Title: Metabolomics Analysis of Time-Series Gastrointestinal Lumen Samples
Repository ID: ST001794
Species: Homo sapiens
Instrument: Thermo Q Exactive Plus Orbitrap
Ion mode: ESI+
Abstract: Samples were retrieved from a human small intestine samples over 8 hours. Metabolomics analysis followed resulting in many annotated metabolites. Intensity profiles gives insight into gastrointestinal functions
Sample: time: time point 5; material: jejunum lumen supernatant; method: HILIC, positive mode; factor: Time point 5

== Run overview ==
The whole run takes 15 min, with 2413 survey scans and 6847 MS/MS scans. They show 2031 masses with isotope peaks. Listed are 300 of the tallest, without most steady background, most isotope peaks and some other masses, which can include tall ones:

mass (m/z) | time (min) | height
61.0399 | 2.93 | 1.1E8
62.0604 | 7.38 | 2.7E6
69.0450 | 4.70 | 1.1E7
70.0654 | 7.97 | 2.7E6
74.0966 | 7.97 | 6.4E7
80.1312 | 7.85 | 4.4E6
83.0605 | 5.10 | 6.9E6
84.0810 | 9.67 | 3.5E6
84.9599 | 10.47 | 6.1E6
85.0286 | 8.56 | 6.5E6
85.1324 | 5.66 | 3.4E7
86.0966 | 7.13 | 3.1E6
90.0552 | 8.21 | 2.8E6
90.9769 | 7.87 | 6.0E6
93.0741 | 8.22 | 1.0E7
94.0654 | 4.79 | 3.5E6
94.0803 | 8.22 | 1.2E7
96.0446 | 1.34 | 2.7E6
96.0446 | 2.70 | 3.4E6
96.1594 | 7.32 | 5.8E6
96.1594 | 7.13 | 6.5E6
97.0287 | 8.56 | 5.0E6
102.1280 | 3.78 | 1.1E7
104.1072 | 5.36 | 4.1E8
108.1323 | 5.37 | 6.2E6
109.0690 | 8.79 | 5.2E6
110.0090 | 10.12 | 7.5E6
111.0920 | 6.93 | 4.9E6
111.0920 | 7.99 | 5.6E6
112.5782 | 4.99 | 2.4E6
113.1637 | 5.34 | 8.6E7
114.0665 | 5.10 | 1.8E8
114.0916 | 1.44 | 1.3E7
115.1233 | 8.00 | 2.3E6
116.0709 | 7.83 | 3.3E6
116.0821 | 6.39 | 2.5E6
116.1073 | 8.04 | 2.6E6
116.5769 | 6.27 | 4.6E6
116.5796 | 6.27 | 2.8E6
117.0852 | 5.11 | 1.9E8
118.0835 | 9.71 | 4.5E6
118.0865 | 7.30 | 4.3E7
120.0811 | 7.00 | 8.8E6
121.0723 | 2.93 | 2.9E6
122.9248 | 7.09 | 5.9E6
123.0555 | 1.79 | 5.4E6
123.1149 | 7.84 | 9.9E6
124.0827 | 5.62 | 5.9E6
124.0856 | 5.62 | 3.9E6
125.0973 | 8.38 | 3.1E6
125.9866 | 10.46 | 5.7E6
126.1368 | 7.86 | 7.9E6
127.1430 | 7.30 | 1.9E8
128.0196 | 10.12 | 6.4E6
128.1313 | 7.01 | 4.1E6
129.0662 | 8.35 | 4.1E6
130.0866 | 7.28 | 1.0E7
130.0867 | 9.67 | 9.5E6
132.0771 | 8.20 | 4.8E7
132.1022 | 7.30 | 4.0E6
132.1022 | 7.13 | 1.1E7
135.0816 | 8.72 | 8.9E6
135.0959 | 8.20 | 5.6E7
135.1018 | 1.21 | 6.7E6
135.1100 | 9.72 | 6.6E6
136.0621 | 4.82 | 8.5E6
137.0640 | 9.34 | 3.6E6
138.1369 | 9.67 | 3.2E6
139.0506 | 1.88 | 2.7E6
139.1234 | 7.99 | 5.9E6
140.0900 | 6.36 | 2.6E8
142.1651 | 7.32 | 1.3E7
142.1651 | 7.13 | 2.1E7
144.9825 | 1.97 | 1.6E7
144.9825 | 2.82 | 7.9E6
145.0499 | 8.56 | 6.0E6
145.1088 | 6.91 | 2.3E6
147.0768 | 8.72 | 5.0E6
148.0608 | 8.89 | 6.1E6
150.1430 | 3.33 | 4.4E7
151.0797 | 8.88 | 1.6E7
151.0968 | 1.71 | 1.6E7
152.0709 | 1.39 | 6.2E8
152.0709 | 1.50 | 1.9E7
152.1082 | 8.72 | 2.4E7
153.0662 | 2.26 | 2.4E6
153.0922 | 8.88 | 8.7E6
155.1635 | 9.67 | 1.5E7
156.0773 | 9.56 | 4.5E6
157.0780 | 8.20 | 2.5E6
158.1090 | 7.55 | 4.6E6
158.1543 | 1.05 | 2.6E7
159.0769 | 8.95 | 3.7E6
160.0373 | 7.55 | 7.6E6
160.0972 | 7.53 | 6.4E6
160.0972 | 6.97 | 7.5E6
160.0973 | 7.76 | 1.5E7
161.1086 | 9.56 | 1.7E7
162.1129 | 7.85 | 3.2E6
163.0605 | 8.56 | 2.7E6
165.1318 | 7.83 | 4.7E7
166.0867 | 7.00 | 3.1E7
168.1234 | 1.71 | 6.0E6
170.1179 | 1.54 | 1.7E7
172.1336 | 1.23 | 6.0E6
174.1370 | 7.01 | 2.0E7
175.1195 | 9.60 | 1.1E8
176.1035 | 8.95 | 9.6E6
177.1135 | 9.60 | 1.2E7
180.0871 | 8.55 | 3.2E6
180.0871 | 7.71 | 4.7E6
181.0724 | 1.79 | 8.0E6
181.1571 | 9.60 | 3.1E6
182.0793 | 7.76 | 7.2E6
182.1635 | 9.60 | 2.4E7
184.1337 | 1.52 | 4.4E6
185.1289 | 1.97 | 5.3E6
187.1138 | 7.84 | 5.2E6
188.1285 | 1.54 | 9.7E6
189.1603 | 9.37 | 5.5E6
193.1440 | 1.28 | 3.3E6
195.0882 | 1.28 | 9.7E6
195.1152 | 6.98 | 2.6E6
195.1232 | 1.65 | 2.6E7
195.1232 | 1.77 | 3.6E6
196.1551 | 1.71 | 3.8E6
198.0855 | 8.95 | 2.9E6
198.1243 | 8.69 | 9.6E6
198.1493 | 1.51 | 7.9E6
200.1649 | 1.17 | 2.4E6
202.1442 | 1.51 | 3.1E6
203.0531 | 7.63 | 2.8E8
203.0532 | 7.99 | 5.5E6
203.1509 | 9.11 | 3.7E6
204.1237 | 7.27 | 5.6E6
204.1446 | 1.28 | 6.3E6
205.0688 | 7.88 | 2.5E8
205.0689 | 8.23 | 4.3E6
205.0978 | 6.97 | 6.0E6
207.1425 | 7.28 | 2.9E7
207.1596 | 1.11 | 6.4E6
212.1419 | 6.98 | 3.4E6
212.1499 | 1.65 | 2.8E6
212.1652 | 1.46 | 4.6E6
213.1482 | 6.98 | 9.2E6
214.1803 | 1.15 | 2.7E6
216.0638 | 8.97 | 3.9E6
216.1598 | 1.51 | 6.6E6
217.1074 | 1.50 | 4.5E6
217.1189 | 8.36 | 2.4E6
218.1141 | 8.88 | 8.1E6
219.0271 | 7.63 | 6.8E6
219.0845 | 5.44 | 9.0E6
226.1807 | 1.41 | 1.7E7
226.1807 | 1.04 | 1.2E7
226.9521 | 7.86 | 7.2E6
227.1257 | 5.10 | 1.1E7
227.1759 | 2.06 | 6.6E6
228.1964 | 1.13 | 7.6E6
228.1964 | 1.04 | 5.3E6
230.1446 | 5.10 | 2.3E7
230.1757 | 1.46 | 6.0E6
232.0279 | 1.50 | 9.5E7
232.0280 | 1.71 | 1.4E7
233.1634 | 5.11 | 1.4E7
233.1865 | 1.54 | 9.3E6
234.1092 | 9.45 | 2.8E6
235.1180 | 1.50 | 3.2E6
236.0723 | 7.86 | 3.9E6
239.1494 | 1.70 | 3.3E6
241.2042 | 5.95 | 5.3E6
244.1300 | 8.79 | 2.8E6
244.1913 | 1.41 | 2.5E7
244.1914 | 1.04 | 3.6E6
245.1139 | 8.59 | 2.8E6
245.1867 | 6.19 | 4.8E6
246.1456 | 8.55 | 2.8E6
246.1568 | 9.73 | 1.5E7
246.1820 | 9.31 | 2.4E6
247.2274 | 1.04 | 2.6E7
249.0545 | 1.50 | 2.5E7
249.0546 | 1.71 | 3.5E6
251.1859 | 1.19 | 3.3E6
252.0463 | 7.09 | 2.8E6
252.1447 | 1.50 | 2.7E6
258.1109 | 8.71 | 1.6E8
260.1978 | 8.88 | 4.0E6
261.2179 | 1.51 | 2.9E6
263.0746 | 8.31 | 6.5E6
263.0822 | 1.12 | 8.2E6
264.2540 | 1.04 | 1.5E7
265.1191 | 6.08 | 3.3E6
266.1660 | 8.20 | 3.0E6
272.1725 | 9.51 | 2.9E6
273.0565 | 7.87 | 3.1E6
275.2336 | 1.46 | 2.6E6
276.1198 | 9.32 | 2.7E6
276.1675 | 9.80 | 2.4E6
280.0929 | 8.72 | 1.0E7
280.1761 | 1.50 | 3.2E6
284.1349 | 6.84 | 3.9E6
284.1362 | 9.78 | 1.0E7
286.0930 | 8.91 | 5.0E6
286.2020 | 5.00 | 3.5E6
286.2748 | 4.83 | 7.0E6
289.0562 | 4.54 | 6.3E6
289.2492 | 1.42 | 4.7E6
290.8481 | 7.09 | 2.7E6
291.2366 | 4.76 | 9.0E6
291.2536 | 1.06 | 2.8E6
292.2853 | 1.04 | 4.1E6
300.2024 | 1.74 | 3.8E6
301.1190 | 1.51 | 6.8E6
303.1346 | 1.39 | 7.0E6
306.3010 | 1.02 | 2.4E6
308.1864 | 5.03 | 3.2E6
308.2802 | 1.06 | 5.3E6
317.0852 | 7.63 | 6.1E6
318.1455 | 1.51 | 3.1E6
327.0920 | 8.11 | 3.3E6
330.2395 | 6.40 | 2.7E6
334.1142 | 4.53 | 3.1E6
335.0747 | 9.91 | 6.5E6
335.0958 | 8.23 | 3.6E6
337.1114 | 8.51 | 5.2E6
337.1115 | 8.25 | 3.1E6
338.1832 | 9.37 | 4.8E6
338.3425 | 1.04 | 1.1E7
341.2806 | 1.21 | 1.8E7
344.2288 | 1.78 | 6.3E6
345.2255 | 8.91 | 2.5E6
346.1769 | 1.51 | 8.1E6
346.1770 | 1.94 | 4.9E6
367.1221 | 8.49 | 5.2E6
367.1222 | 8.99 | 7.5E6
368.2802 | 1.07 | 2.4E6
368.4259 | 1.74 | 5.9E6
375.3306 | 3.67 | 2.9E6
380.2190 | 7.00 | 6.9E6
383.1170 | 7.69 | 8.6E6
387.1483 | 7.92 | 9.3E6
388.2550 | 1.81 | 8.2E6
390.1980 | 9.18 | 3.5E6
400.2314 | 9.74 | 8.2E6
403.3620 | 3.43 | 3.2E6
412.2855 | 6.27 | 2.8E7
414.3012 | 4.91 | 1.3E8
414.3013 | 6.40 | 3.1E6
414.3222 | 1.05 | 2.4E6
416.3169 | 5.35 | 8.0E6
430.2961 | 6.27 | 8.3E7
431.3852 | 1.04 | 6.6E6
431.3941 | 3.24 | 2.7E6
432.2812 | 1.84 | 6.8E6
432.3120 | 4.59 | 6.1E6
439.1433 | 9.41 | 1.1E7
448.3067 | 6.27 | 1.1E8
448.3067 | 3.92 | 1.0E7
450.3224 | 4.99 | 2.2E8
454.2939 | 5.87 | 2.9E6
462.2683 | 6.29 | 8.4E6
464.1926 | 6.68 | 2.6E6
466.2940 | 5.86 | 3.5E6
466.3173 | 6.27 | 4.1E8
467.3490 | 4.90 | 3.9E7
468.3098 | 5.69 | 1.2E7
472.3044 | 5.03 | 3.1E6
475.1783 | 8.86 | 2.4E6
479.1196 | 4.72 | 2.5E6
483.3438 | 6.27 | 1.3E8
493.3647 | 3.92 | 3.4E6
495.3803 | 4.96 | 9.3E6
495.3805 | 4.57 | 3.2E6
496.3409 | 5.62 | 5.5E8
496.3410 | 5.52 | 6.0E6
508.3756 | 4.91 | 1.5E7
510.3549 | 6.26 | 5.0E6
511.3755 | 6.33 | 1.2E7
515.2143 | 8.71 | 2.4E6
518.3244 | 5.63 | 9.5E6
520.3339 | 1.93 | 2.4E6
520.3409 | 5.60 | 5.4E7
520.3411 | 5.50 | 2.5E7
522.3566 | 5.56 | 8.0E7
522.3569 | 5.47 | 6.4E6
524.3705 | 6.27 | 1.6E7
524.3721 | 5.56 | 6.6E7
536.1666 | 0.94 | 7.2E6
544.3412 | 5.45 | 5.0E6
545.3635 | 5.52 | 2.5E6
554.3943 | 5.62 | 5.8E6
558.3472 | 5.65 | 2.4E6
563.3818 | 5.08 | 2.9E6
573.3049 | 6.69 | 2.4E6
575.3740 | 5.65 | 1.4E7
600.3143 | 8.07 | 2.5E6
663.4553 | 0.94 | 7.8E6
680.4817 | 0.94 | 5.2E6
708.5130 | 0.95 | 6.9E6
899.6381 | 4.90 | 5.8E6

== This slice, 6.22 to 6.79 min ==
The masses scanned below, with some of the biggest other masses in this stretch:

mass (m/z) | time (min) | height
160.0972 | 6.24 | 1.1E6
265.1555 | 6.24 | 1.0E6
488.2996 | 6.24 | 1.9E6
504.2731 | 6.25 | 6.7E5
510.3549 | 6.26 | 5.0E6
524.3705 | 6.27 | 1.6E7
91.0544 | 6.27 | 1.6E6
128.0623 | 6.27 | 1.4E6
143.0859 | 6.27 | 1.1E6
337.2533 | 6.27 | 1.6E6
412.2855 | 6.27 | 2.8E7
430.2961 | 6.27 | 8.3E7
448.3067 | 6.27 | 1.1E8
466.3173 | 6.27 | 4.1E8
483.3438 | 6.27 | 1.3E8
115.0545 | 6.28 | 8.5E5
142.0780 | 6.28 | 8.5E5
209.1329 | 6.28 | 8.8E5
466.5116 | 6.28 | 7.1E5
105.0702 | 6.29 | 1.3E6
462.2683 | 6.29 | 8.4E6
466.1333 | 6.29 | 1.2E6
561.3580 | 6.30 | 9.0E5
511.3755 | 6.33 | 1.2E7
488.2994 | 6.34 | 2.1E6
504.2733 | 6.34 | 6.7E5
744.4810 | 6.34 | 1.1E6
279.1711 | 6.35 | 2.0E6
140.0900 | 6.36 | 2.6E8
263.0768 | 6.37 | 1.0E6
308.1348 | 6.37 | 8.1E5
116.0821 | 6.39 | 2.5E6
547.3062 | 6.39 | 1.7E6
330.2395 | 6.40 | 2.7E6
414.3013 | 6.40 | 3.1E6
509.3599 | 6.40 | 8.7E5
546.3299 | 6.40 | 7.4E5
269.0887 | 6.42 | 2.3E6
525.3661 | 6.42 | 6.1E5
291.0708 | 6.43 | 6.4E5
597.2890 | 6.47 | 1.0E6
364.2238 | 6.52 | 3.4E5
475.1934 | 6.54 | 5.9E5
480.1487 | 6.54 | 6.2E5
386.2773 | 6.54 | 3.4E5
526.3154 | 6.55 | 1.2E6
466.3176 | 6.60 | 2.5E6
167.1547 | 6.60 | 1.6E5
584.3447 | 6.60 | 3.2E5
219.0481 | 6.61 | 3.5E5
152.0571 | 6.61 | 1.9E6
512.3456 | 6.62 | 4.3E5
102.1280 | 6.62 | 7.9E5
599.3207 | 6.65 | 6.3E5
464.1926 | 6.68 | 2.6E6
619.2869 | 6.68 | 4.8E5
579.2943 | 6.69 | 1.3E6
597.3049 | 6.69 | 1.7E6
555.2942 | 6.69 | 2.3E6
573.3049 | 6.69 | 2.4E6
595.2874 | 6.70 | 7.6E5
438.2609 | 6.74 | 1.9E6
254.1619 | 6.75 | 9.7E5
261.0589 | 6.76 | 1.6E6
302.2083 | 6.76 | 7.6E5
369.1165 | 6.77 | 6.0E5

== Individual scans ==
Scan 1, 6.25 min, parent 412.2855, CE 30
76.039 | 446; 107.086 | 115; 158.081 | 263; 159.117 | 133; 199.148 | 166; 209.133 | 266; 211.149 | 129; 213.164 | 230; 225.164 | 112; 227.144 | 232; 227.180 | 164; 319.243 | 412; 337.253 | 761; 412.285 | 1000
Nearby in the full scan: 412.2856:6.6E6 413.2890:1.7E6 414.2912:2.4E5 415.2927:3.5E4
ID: Composition C26H38NO3+; not identified further. Class: Steroids and steroid derivatives. Possibly formed in the source.
Peak assignments: 76.039 = C2H6NO2+ | 107.086 = C8H11+ | 158.081 = C7H12NO3+ | 159.117 = C12H15+ | 199.148 = C15H19+ | 209.133 = C16H17+ | 211.149 = C16H19+ | 213.164 = C16H21+ | 225.164 = C17H21+ | 227.144 = C16H19O+ | 227.180 = C17H23+ | 319.243 = C24H31+ loss of C2H7NO3 | 337.253 = C24H33O+ loss of C2H5NO2 | 412.285 = C26H38NO3+ (precursor)

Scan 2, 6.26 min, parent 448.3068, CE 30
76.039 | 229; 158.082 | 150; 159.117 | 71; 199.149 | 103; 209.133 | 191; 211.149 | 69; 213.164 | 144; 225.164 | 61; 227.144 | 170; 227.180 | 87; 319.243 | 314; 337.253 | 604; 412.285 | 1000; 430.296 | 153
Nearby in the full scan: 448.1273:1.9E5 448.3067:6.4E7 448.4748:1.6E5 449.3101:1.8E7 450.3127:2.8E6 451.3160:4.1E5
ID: C26H43NO6, seen as [M+H-H2O]+. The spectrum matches glycocholic acid, CC(CCC(=O)NCC(=O)O)C1CCC2C3C(O)CC4CC(O)CCC4(C)C3CC(O)C12C (MSI level 2).
Peak assignments: 76.039 = C2H6NO2+ | 158.082 = C7H12NO3+ (piece *C(C)CCC(=O)NCC(=O)O) | 159.117 = C12H15+ | 199.149 = C15H19+ | 209.133 = C16H17+ | 211.149 = C16H19+ | 213.164 = C16H21+ | 225.164 = C17H21+ | 227.144 = C16H19O+ | 227.180 = C17H23+ | 319.243 = C24H31+ | 337.253 = C24H33O+ | 412.285 = C26H38NO3+ loss of 2 H2O | 430.296 = C26H40NO4+ loss of H2O

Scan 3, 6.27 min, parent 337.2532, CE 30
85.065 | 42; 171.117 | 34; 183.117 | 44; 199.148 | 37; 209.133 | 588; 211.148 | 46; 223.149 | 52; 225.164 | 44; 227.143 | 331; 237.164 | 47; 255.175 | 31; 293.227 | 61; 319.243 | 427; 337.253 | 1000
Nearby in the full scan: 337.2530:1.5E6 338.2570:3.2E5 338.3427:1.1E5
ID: Comes out with scan 2, whose fragments include this mass, so it may be a piece formed before the scan. Without that clue: Tentative composition C24H33O+. Possibly formed in the source.
Peak assignments: 85.065 = C5H9O+ | 171.117 = C13H15+ | 183.117 = C14H15+ | 199.148 = C15H19+ | 209.133 = C16H17+ | 211.148 = C16H19+ | 223.149 = C17H19+ | 225.164 = C17H21+ | 227.143 = C16H19O+ | 237.164 = C18H21+ | 255.175 = C18H23O+ loss of C6H10 | 293.227 = C22H29+ loss of C2H4O | 319.243 = C24H31+ loss of H2O | 337.253 = C24H33O+ (precursor)

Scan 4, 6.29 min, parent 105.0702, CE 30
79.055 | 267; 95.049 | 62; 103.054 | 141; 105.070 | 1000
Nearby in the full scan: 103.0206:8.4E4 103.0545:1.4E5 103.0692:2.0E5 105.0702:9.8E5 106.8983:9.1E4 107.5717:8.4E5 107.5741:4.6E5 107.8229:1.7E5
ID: Composition C8H9+; not identified further.
Peak assignments: 79.055 = C6H7+ loss of C2H2 | 105.070 = C8H9+ (precursor)

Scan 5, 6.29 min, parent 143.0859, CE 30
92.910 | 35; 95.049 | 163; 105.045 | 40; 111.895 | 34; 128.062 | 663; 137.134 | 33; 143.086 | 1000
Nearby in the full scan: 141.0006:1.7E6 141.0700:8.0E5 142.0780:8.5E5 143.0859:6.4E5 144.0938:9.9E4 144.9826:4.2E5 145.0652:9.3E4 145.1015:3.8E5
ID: Composition C11H11+; not identified further.
Peak assignments: 128.062 = C10H8+• | 143.086 = C11H11+ (precursor)

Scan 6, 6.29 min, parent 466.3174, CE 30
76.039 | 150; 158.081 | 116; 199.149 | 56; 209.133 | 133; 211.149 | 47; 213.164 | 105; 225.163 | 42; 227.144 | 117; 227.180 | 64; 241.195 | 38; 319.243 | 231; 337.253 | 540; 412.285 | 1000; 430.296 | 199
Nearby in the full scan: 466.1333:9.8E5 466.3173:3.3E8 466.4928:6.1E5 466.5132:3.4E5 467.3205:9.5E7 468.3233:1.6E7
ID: Appears at about the same time as scan 2, and the two masses fit one molecule, C26H43NO6, as [M+H-H2O]+ there and [M+H]+ here. C26H43NO6, seen as [M+H]+. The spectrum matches glycocholic acid, CC(CCC(=O)NCC(=O)O)C1CCC2C3C(O)CC4CC(O)CCC4(C)C3CC(O)C12C (MSI level 2). Compound class: Steroids and steroid derivatives.
Peak assignments: 76.039 = C2H6NO2+ | 158.081 = C7H12NO3+ (piece *C(C)CCC(=O)NCC(=O)O) | 199.149 = C15H19+ | 209.133 = C16H17+ | 211.149 = C16H19+ | 213.164 = C16H21+ | 225.163 = C17H21+ | 227.144 = C16H19O+ | 227.180 = C17H23+ | 241.195 = C18H25+ | 319.243 = C24H31+ | 337.253 = C24H33O+ | 412.285 = C26H38NO3+ loss of 3 H2O | 430.296 = C26H40NO4+ loss of 2 H2O

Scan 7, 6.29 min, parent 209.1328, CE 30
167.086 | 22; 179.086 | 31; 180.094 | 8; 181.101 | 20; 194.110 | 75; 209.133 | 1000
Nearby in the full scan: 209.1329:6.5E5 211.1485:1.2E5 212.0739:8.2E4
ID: Appears at about the same time as scan 2, which has this ion among its fragments, so it may be a piece formed before the scan. From this scan alone: Composition C16H17+; not identified further. Possibly formed in the source.
Peak assignments: 167.086 = C13H11+ loss of C3H6 | 179.086 = C14H11+ loss of C2H6 | 180.094 = C14H12+• | 181.101 = C14H13+ loss of C2H4 | 194.110 = C15H14+• | 209.133 = C16H17+ (precursor)

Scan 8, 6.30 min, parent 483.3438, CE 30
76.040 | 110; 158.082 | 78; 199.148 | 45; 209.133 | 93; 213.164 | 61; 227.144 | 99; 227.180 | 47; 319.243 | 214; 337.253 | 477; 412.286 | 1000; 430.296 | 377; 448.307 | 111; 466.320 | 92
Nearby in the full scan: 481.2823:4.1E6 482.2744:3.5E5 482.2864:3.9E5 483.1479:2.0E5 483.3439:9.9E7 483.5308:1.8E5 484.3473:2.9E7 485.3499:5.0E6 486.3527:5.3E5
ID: Comes out with scan 2, and the two masses fit one molecule, C26H43NO6, as [M+H-H2O]+ there and [M+NH4]+ here. Level 3: C26H43NO6 | [M+NH4]+ | glycocholic acid or isomer | C1C(O)CCC2(C)C1CC(O)C1C2CC(O)C2(C)C(C(C)CCC(=O)NCC(=O)O)CCC12.
Peak assignments: 76.040 = C2H6NO2+ | 158.082 = C7H12NO3+ | 209.133 = C16H17+ | 213.164 = C16H21+ | 227.144 = C16H19O+ | 319.243 = C24H31+ | 337.253 = C24H33O+ | 412.286 = C26H38NO3+

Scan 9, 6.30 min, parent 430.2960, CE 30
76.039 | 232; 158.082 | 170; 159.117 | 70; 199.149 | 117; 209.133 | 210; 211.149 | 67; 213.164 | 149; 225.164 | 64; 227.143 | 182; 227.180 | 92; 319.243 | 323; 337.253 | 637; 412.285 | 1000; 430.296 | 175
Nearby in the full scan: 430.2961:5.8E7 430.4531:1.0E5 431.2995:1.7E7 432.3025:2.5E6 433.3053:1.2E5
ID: Elutes with scan 2, and the two masses fit one molecule, C26H43NO6, as [M+H-H2O]+ there and [M+H-2H2O]+ here. The ion is then C26H40NO4+.
Peak assignments: 76.039 = C2H6NO2+ | 158.082 = C7H12NO3+ | 159.117 = C12H15+ | 199.149 = C15H19+ | 209.133 = C16H17+ | 211.149 = C16H19+ | 213.164 = C16H21+ | 225.164 = C17H21+ | 227.143 = C16H19O+ | 227.180 = C17H23+ | 319.243 = C24H31+ | 337.253 = C24H33O+ loss of C2H7NO3 | 412.285 = C26H38NO3+ loss of H2O | 430.296 = C26H40NO4+ (precursor)

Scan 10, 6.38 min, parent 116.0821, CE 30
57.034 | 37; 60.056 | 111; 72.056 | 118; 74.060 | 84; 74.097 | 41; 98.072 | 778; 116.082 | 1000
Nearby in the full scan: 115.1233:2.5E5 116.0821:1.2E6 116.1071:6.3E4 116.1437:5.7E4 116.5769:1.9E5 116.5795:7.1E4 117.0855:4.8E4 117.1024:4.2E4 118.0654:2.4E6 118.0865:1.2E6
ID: Ion C4H10N3O+, likely [M+H]+ of C4H9N3O; structure open.
Peak assignments: 57.034 = C3H5O+ loss of CH5N3 | 74.060 = C3H8NO+ loss of CH2N2 | 98.072 = C4H8N3+ loss of H2O | 116.082 = C4H10N3O+ (precursor)
Possible structures for C4H9N3O [M+H]+ (probability): 2-amino-1,4,5,6-tetrahydropyrimidin-6-ol, NC1=NCCC(O)N1 (0.34) | 2-(3-oxopropyl)guanidine, NC(N)=NCCC=O (0.04) | something else (0.62)

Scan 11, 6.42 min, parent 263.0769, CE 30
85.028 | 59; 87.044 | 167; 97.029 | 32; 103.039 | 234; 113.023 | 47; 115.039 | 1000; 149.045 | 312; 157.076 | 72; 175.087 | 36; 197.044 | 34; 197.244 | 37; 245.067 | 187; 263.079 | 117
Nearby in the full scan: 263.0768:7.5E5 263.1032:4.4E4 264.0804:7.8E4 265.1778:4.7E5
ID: Composition C10H15O8+; not identified further. Possibly formed in the source.
Peak assignments: 85.028 = C4H5O2+ | 87.044 = C4H7O2+ | 103.039 = C4H7O3+ | 113.023 = C5H5O3+ | 115.039 = C5H7O3+ | 149.045 = C5H9O5+ | 245.067 = C10H13O7+ loss of H2O | 263.079 = C10H15O8+ (precursor)

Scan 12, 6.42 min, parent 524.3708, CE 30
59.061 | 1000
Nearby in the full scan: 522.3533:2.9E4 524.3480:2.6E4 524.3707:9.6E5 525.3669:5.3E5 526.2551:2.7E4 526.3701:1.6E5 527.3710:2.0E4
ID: Composition C28H50N3O6+; not identified further. Another ion of the same compound would help confirm this.
Peak assignments: 59.061 = C2H7N2+

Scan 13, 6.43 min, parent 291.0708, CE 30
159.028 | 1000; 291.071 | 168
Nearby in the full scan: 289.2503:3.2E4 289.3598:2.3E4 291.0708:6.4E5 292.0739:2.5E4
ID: Composition C10H12N4NaO5+; not identified further. Another ion of the same compound would help confirm this.
Peak assignments: 159.028 = C5H4N4NaO+ | 291.071 = C10H12N4NaO5+ (precursor)

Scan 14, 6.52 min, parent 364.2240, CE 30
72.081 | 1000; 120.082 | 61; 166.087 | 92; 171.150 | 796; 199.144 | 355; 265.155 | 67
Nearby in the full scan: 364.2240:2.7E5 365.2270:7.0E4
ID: Likely Val-Val-Phe, CC(C)C(N)C(=O)NC(C(=O)NC(Cc1ccccc1)C(=O)O)C(C)C or a close isomer (C19H29N3O4, [M+H]+). Class: Polypeptides.
Peak assignments: 72.081 = C4H10N+ | 120.082 = C8H10N+ | 166.087 = C9H12NO2+ | 171.150 = C9H19N2O+ | 199.144 = C10H19N2O2+ | 265.155 = C14H21N2O3+ loss of C5H9NO

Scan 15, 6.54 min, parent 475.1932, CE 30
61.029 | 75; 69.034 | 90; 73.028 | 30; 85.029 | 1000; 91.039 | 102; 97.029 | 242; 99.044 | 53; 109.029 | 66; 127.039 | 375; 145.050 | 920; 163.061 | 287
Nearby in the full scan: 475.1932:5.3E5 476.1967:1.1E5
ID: Neutral formula C20H27NO11 ([M+NH4]+); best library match amygdalin, SMILES N#CC(OC1OC(COC2OC(CO)C(O)C(O)C2O)C(O)C(O)C1O)c1ccccc1. Isomers are not excluded.
Peak assignments: 61.029 = C2H5O2+ | 69.034 = C4H5O+ | 73.028 = C3H5O2+ | 85.029 = C4H5O2+ | 91.039 = C3H7O3+ | 97.029 = C5H5O2+ | 99.044 = C5H7O2+ | 109.029 = C6H5O2+ | 127.039 = C6H7O3+ | 145.050 = C6H9O4+ | 163.061 = C6H11O5+

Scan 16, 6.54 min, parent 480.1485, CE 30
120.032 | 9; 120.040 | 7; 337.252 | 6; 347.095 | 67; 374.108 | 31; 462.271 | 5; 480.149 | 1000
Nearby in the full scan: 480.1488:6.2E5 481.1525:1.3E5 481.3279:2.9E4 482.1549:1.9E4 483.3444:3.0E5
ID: Elutes with scan 15, and the two masses fit one molecule, C20H27NO11, as [M+NH4]+ there and [M+Na]+ here. amygdalin, N#CC(OC1OC(COC2OC(CO)C(O)C(O)C2O)C(O)C(O)C1O)c1ccccc1 or a close isomer (C20H27NO11, [M+Na]+). Class: Organooxygen compounds.
Peak assignments: 347.095 = C12H20NaO10+ | 374.108 = C15H20NO10+ | 480.149 = C20H27NNaO11+ (precursor)
Possible structures for C20H27NO11 [M+Na]+ (probability): amygdalin, N#CC(OC1OC(COC2OC(CO)C(O)C(O)C2O)C(O)C(O)C1O)c1ccccc1 (0.37) | Eucalyptosin A, N#CC(OC1OC(CO)C(O)C(O)C1OC1OC(CO)C(O)C(O)C1O)c1ccccc1 (0.10) | N#CC(OC1OC(CO)C(OC2OC(CO)C(O)C(O)C2O)C(O)C1O)c1ccccc1 (0.04) | something else (0.49)

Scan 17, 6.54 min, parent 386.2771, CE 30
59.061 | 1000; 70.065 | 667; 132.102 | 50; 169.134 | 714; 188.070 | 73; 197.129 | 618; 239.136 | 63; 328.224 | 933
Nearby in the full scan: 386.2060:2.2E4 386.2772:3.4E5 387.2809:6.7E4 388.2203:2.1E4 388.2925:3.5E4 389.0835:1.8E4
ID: Formula candidates: C18H36N5O4+ 0.84. Top candidate: [M+H]+ of C18H35N5O4. Assuming C18H36N5O4+: assigned ions: 328.224 C16H30N3O4+, 197.129 C10H17N2O2+, 169.134 C9H17N2O+, 132.102 C6H14NO2+, 70.065 C4H8N+, 59.061 C2H7N2+.

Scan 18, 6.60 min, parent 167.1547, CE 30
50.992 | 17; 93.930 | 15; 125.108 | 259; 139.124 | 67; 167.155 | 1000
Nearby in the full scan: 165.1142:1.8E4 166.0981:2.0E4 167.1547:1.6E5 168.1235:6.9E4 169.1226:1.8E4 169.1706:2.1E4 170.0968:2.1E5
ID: Composition C10H19N2+; not identified further.
Peak assignments: 125.108 = C7H13N2+ loss of C3H6 | 139.124 = C8H15N2+ loss of C2H4 | 167.155 = C10H19N2+ (precursor)

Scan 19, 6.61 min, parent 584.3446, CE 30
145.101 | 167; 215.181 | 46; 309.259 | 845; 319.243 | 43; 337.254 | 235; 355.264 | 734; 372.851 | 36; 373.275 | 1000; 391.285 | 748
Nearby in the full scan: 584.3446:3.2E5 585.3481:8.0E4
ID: Ion C30H50NO10+, likely [M+NH4]+ of C30H46O10; structure open. Class: Steroids and steroid derivatives.
Peak assignments: 145.101 = C11H13+ | 309.259 = C23H33+ | 319.243 = C24H31+ | 355.264 = C24H35O2+ | 373.275 = C24H37O3+ | 391.285 = C24H39O4+

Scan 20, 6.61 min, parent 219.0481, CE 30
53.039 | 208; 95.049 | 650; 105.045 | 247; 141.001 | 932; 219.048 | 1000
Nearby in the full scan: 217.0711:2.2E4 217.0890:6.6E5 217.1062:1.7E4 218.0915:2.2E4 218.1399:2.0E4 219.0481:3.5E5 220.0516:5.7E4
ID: Ion C12H11O2S+, likely [M+H]+ of C12H10O2S; structure open. Class: Benzene and substituted derivatives.
Peak assignments: 53.039 = C4H5+ | 95.049 = C6H7O+ | 141.001 = C6H5O2S+ loss of C6H6 | 219.048 = C12H11O2S+ (precursor)
Possible structures for C12H10O2S [M+H]+ (probability): Diphenylsulfone, O=S(=O)(c1ccccc1)c1ccccc1 (0.45) | something else (0.55)

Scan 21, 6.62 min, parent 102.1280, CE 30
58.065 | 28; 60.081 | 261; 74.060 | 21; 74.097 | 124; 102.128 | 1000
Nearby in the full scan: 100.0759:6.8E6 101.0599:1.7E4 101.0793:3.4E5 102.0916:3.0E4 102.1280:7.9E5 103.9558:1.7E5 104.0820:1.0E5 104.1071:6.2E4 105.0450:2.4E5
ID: Composition C6H16N+; not identified further. Class: Organonitrogen compounds.
Peak assignments: 58.065 = C3H8N+ loss of C3H8 | 60.081 = C3H10N+ loss of C3H6 | 74.097 = C4H12N+ loss of C2H4 | 102.128 = C6H16N+ (precursor)

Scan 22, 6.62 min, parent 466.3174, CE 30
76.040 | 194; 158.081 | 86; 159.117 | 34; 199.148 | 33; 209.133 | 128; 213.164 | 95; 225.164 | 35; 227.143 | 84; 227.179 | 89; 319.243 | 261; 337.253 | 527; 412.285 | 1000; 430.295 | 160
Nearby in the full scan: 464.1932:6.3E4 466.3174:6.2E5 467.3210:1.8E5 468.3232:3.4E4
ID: Level 2: glycocholic acid | C26H43NO6 | [M+H]+ | CC(CCC(=O)NCC(=O)O)C1CCC2C3C(O)CC4CC(O)CCC4(C)C3CC(O)C12C. Belongs to Steroids and steroid derivatives.
Peak assignments: 76.040 = C2H6NO2+ | 158.081 = C7H12NO3+ (piece *C(C)CCC(=O)NCC(=O)O) | 159.117 = C12H15+ | 199.148 = C15H19+ | 209.133 = C16H17+ | 213.164 = C16H21+ | 227.143 = C16H19O+ | 227.179 = C17H23+ | 319.243 = C24H31+ | 337.253 = C24H33O+ | 412.285 = C26H38NO3+ loss of 3 H2O | 430.295 = C26H40NO4+ loss of 2 H2O

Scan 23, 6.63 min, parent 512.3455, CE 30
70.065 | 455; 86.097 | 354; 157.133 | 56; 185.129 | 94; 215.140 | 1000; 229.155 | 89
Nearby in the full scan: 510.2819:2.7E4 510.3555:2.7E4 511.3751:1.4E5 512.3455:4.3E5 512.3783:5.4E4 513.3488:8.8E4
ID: Composition C25H46N5O6+; not identified further. Class: Polypeptides.
Peak assignments: 70.065 = C4H8N+ | 86.097 = C5H12N+ | 157.133 = C8H17N2O+ | 185.129 = C9H17N2O2+ | 215.140 = C10H19N2O3+ | 229.155 = C11H21N2O3+

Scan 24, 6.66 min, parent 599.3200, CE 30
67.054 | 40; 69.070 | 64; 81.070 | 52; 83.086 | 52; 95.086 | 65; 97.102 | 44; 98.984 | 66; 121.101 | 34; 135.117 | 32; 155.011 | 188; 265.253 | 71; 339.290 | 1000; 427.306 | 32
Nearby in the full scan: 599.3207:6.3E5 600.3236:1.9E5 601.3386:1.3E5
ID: Lipid LPI 18:1 (C27H51O12P, [M+H]+); chains and positions are not fixed.
Peak assignments: 69.070 = C5H9+ | 81.070 = C6H9+ | 83.086 = C6H11+ | 95.086 = C7H11+ | 97.102 = C7H13+ | 98.984 = H4O4P+ | 155.011 = C3H8O5P+ | 265.253 = C18H33O+ | 339.290 = C21H39O3+

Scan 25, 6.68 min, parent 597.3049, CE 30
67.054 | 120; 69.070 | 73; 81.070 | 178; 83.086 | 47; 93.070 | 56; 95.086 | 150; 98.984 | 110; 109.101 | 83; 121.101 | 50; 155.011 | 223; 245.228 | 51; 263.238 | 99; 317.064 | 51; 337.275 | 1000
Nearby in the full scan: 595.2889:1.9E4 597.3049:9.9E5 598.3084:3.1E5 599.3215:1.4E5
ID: Tentatively the lipid LPI 18:2 (C27H49O12P, [M+H]+).
Peak assignments: 67.054 = C5H7+ | 69.070 = C5H9+ | 81.070 = C6H9+ | 83.086 = C6H11+ | 93.070 = C7H9+ | 95.086 = C7H11+ | 98.984 = H4O4P+ | 109.101 = C8H13+ | 121.101 = C9H13+ | 155.011 = C3H8O5P+ | 245.228 = C18H29+ | 263.238 = C18H31O+ | 317.064 = C9H18O10P+ | 337.275 = C21H37O3+

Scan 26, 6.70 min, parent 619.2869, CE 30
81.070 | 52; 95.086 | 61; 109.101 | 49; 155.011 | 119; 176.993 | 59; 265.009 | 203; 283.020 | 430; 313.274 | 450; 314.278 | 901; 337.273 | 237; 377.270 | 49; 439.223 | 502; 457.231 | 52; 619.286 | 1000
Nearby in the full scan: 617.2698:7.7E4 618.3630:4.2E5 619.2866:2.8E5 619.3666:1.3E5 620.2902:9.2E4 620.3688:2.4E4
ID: Elutes with scan 25, and together they fit one molecule, C27H49O12P, as [M+H]+ there and [M+Na]+ here. So this ion is probably C27H49NaO12P+.
Peak assignments: 81.070 = C6H9+ | 95.086 = C7H11+ | 109.101 = C8H13+ | 176.993 = C3H7NaO5P+ | 265.009 = C6H11NaO8P+ | 283.020 = C6H13NaO9P+ | 313.274 = C19H37O3+ | 337.273 = C19H38NaO3+ | 377.270 = C23H37O4+ | 439.223 = C21H37NaO6P+ | 619.286 = C27H49NaO12P+ (precursor)

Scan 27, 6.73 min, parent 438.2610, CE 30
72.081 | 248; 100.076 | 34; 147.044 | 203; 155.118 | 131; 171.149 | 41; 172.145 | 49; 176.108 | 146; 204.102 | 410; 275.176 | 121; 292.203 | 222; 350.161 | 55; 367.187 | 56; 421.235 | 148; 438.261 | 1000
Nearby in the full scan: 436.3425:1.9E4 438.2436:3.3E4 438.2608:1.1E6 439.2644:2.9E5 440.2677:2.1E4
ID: Composition C22H36N3O6+; not identified further.
Peak assignments: 72.081 = C4H10N+ | 100.076 = C5H10NO+ | 147.044 = C9H7O2+ | 155.118 = C8H15N2O+ | 171.149 = C9H19N2O+ | 172.145 = C8H18N3O+ | 176.108 = C11H14NO+ | 204.102 = C12H14NO2+ | 275.176 = C16H23N2O2+ | 292.203 = C16H26N3O2+ | 350.161 = C18H24NO6+ loss of C4H12N2 | 367.187 = C18H27N2O6+ loss of C4H9N | 421.235 = C22H33N2O6+ loss of NH3 | 438.261 = C22H36N3O6+ (precursor)

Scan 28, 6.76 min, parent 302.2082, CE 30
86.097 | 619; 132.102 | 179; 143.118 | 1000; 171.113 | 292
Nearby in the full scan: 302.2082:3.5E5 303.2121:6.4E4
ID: Ion C14H28N3O4+, likely [M+H]+ of C14H27N3O4; structure open.
Peak assignments: 86.097 = C5H12N+ | 132.102 = C6H14NO2+ | 143.118 = C7H15N2O+ | 171.113 = C8H15N2O2+
Possible structures for C14H27N3O4 [M+H]+ (probability): Gly-Ile-Ile, CCC(C)C(NC(=O)C(NC(=O)CN)C(C)CC)C(=O)O (0.17) | Gly-Leu-Ile, CCC(C)C(NC(=O)C(CC(C)C)NC(=O)CN)C(=O)O (0.05) | Gly-Ile-Leu, CCC(C)C(NC(=O)CN)C(=O)NC(CC(C)C)C(=O)O (0.04) | something else (0.74)

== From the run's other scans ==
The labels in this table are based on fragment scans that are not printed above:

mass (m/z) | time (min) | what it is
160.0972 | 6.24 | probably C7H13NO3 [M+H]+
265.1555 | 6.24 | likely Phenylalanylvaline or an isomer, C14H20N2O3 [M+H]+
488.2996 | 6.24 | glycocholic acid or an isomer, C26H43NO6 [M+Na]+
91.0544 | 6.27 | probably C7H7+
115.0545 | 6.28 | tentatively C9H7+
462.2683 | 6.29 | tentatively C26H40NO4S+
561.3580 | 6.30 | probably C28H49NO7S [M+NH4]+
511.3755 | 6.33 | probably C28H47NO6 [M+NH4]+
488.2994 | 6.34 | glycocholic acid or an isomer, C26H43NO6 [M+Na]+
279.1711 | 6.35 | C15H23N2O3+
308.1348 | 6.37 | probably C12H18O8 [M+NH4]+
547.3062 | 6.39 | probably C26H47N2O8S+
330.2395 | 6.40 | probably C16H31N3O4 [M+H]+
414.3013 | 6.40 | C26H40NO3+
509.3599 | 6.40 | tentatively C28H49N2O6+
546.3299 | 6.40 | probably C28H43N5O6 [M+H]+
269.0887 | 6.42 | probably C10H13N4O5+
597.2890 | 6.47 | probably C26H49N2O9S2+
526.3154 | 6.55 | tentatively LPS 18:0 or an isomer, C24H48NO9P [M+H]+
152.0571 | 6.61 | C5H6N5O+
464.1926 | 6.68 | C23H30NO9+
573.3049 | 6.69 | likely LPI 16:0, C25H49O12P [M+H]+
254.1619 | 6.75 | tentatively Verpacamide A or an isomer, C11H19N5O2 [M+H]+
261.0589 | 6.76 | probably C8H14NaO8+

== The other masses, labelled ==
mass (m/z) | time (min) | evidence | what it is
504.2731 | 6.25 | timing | probably [M+K]+ of the molecule that gives 466.3173 (putatively glycocholic acid)
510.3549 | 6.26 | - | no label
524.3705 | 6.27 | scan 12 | probably C28H50N3O6+
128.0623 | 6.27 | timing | probably an in-source fragment of the molecule that gives 143.0859 (C11H11+)
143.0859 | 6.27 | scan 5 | C11H11+
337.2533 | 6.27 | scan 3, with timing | C24H33O+, probably an in-source fragment of the molecule that gives 466.3173 (putatively glycocholic acid)
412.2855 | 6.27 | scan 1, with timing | C26H38NO3+, probably an in-source fragment of the molecule that gives 466.3173 (putatively glycocholic acid)
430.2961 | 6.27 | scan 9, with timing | probably [M+H-2H2O]+ of the molecule that gives 466.3173 (putatively glycocholic acid)
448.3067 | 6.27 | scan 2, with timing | probably [M+H-H2O]+ of the molecule that gives 466.3173 (putatively glycocholic acid)
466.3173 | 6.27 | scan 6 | putatively glycocholic acid, C26H43NO6 [M+H]+
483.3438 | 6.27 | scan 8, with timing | probably [M+NH4]+ of the molecule that gives 466.3173 (putatively glycocholic acid)
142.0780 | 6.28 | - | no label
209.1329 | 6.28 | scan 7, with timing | C16H17+, probably an in-source fragment of the molecule that gives 466.3173 (putatively glycocholic acid)
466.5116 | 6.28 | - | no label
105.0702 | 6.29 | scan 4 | C8H9+
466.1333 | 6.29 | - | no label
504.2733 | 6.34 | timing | probably [M+K]+ of the molecule that gives 488.2994 (glycocholic acid or an isomer)
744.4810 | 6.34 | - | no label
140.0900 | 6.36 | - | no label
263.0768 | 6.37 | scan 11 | C10H15O8+
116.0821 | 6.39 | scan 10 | probably C4H9N3O [M+H]+
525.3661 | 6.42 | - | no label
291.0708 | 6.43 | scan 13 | probably C10H12N4NaO5+
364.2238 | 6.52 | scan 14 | likely Val-Val-Phe or an isomer, C19H29N3O4 [M+H]+
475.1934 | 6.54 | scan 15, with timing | probably [M+NH4]+ of the molecule that gives 480.1487 (amygdalin or an isomer)
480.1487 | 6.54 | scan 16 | amygdalin or an isomer, C20H27NO11 [M+Na]+
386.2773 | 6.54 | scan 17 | no label
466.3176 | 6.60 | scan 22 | putatively glycocholic acid, C26H43NO6 [M+H]+
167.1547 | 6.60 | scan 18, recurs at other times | C10H19N2+ (perhaps background, or a peak's tail)
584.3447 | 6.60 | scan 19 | probably C30H46O10 [M+NH4]+
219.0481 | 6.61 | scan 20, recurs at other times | probably C12H10O2S [M+H]+ (perhaps background, or a peak's tail)
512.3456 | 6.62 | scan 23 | C25H46N5O6+
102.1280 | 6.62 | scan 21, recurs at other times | C6H16N+ (perhaps background, or a peak's tail)
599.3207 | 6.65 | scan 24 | LPI 18:1, C27H51O12P [M+H]+
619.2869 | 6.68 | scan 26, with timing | probably [M+Na]+ of the molecule that gives 597.3049 (tentatively LPI 18:2)
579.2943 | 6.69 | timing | probably [M+H-H2O]+ of the molecule that gives 597.3049 (tentatively LPI 18:2)
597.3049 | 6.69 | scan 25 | tentatively LPI 18:2, C27H49O12P [M+H]+
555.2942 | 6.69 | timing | probably [M+H-H2O]+ of the molecule that gives 573.3049 (likely LPI 16:0)
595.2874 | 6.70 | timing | probably [M+Na]+ of the molecule that gives 573.3049 (likely LPI 16:0)
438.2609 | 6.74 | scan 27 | C22H36N3O6+
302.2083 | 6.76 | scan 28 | probably C14H27N3O4 [M+H]+
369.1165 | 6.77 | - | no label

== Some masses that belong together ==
- At 6.27 min, 8 masses probably come from one molecule, putatively glycocholic acid (C26H43NO6): 466.3173 [M+H]+, 483.3438 [M+NH4]+, 504.2731 [M+K]+, 448.3067 [M+H-H2O]+, 430.2961 [M+H-2H2O]+, 209.1329 fragment, 337.2533 fragment and 412.2855 fragment.
- At 6.34 min, 2 masses probably come from one molecule, glycocholic acid or an isomer (C26H43NO6): 488.2994 [M+Na]+ and 504.2733 [M+K]+.
- At 6.54 min, 2 masses probably come from one molecule, amygdalin or an isomer (C20H27NO11): 480.1487 [M+Na]+ and 475.1934 [M+NH4]+.
- At 6.69 min, 3 masses probably come from one molecule, tentatively LPI 18:2 (C27H49O12P): 597.3049 [M+H]+, 619.2869 [M+Na]+ and 579.2943 [M+H-H2O]+.
- At 6.69 min, 3 masses probably come from one molecule, likely LPI 16:0 (C25H49O12P): 573.3049 [M+H]+, 595.2874 [M+Na]+ and 555.2942 [M+H-H2O]+.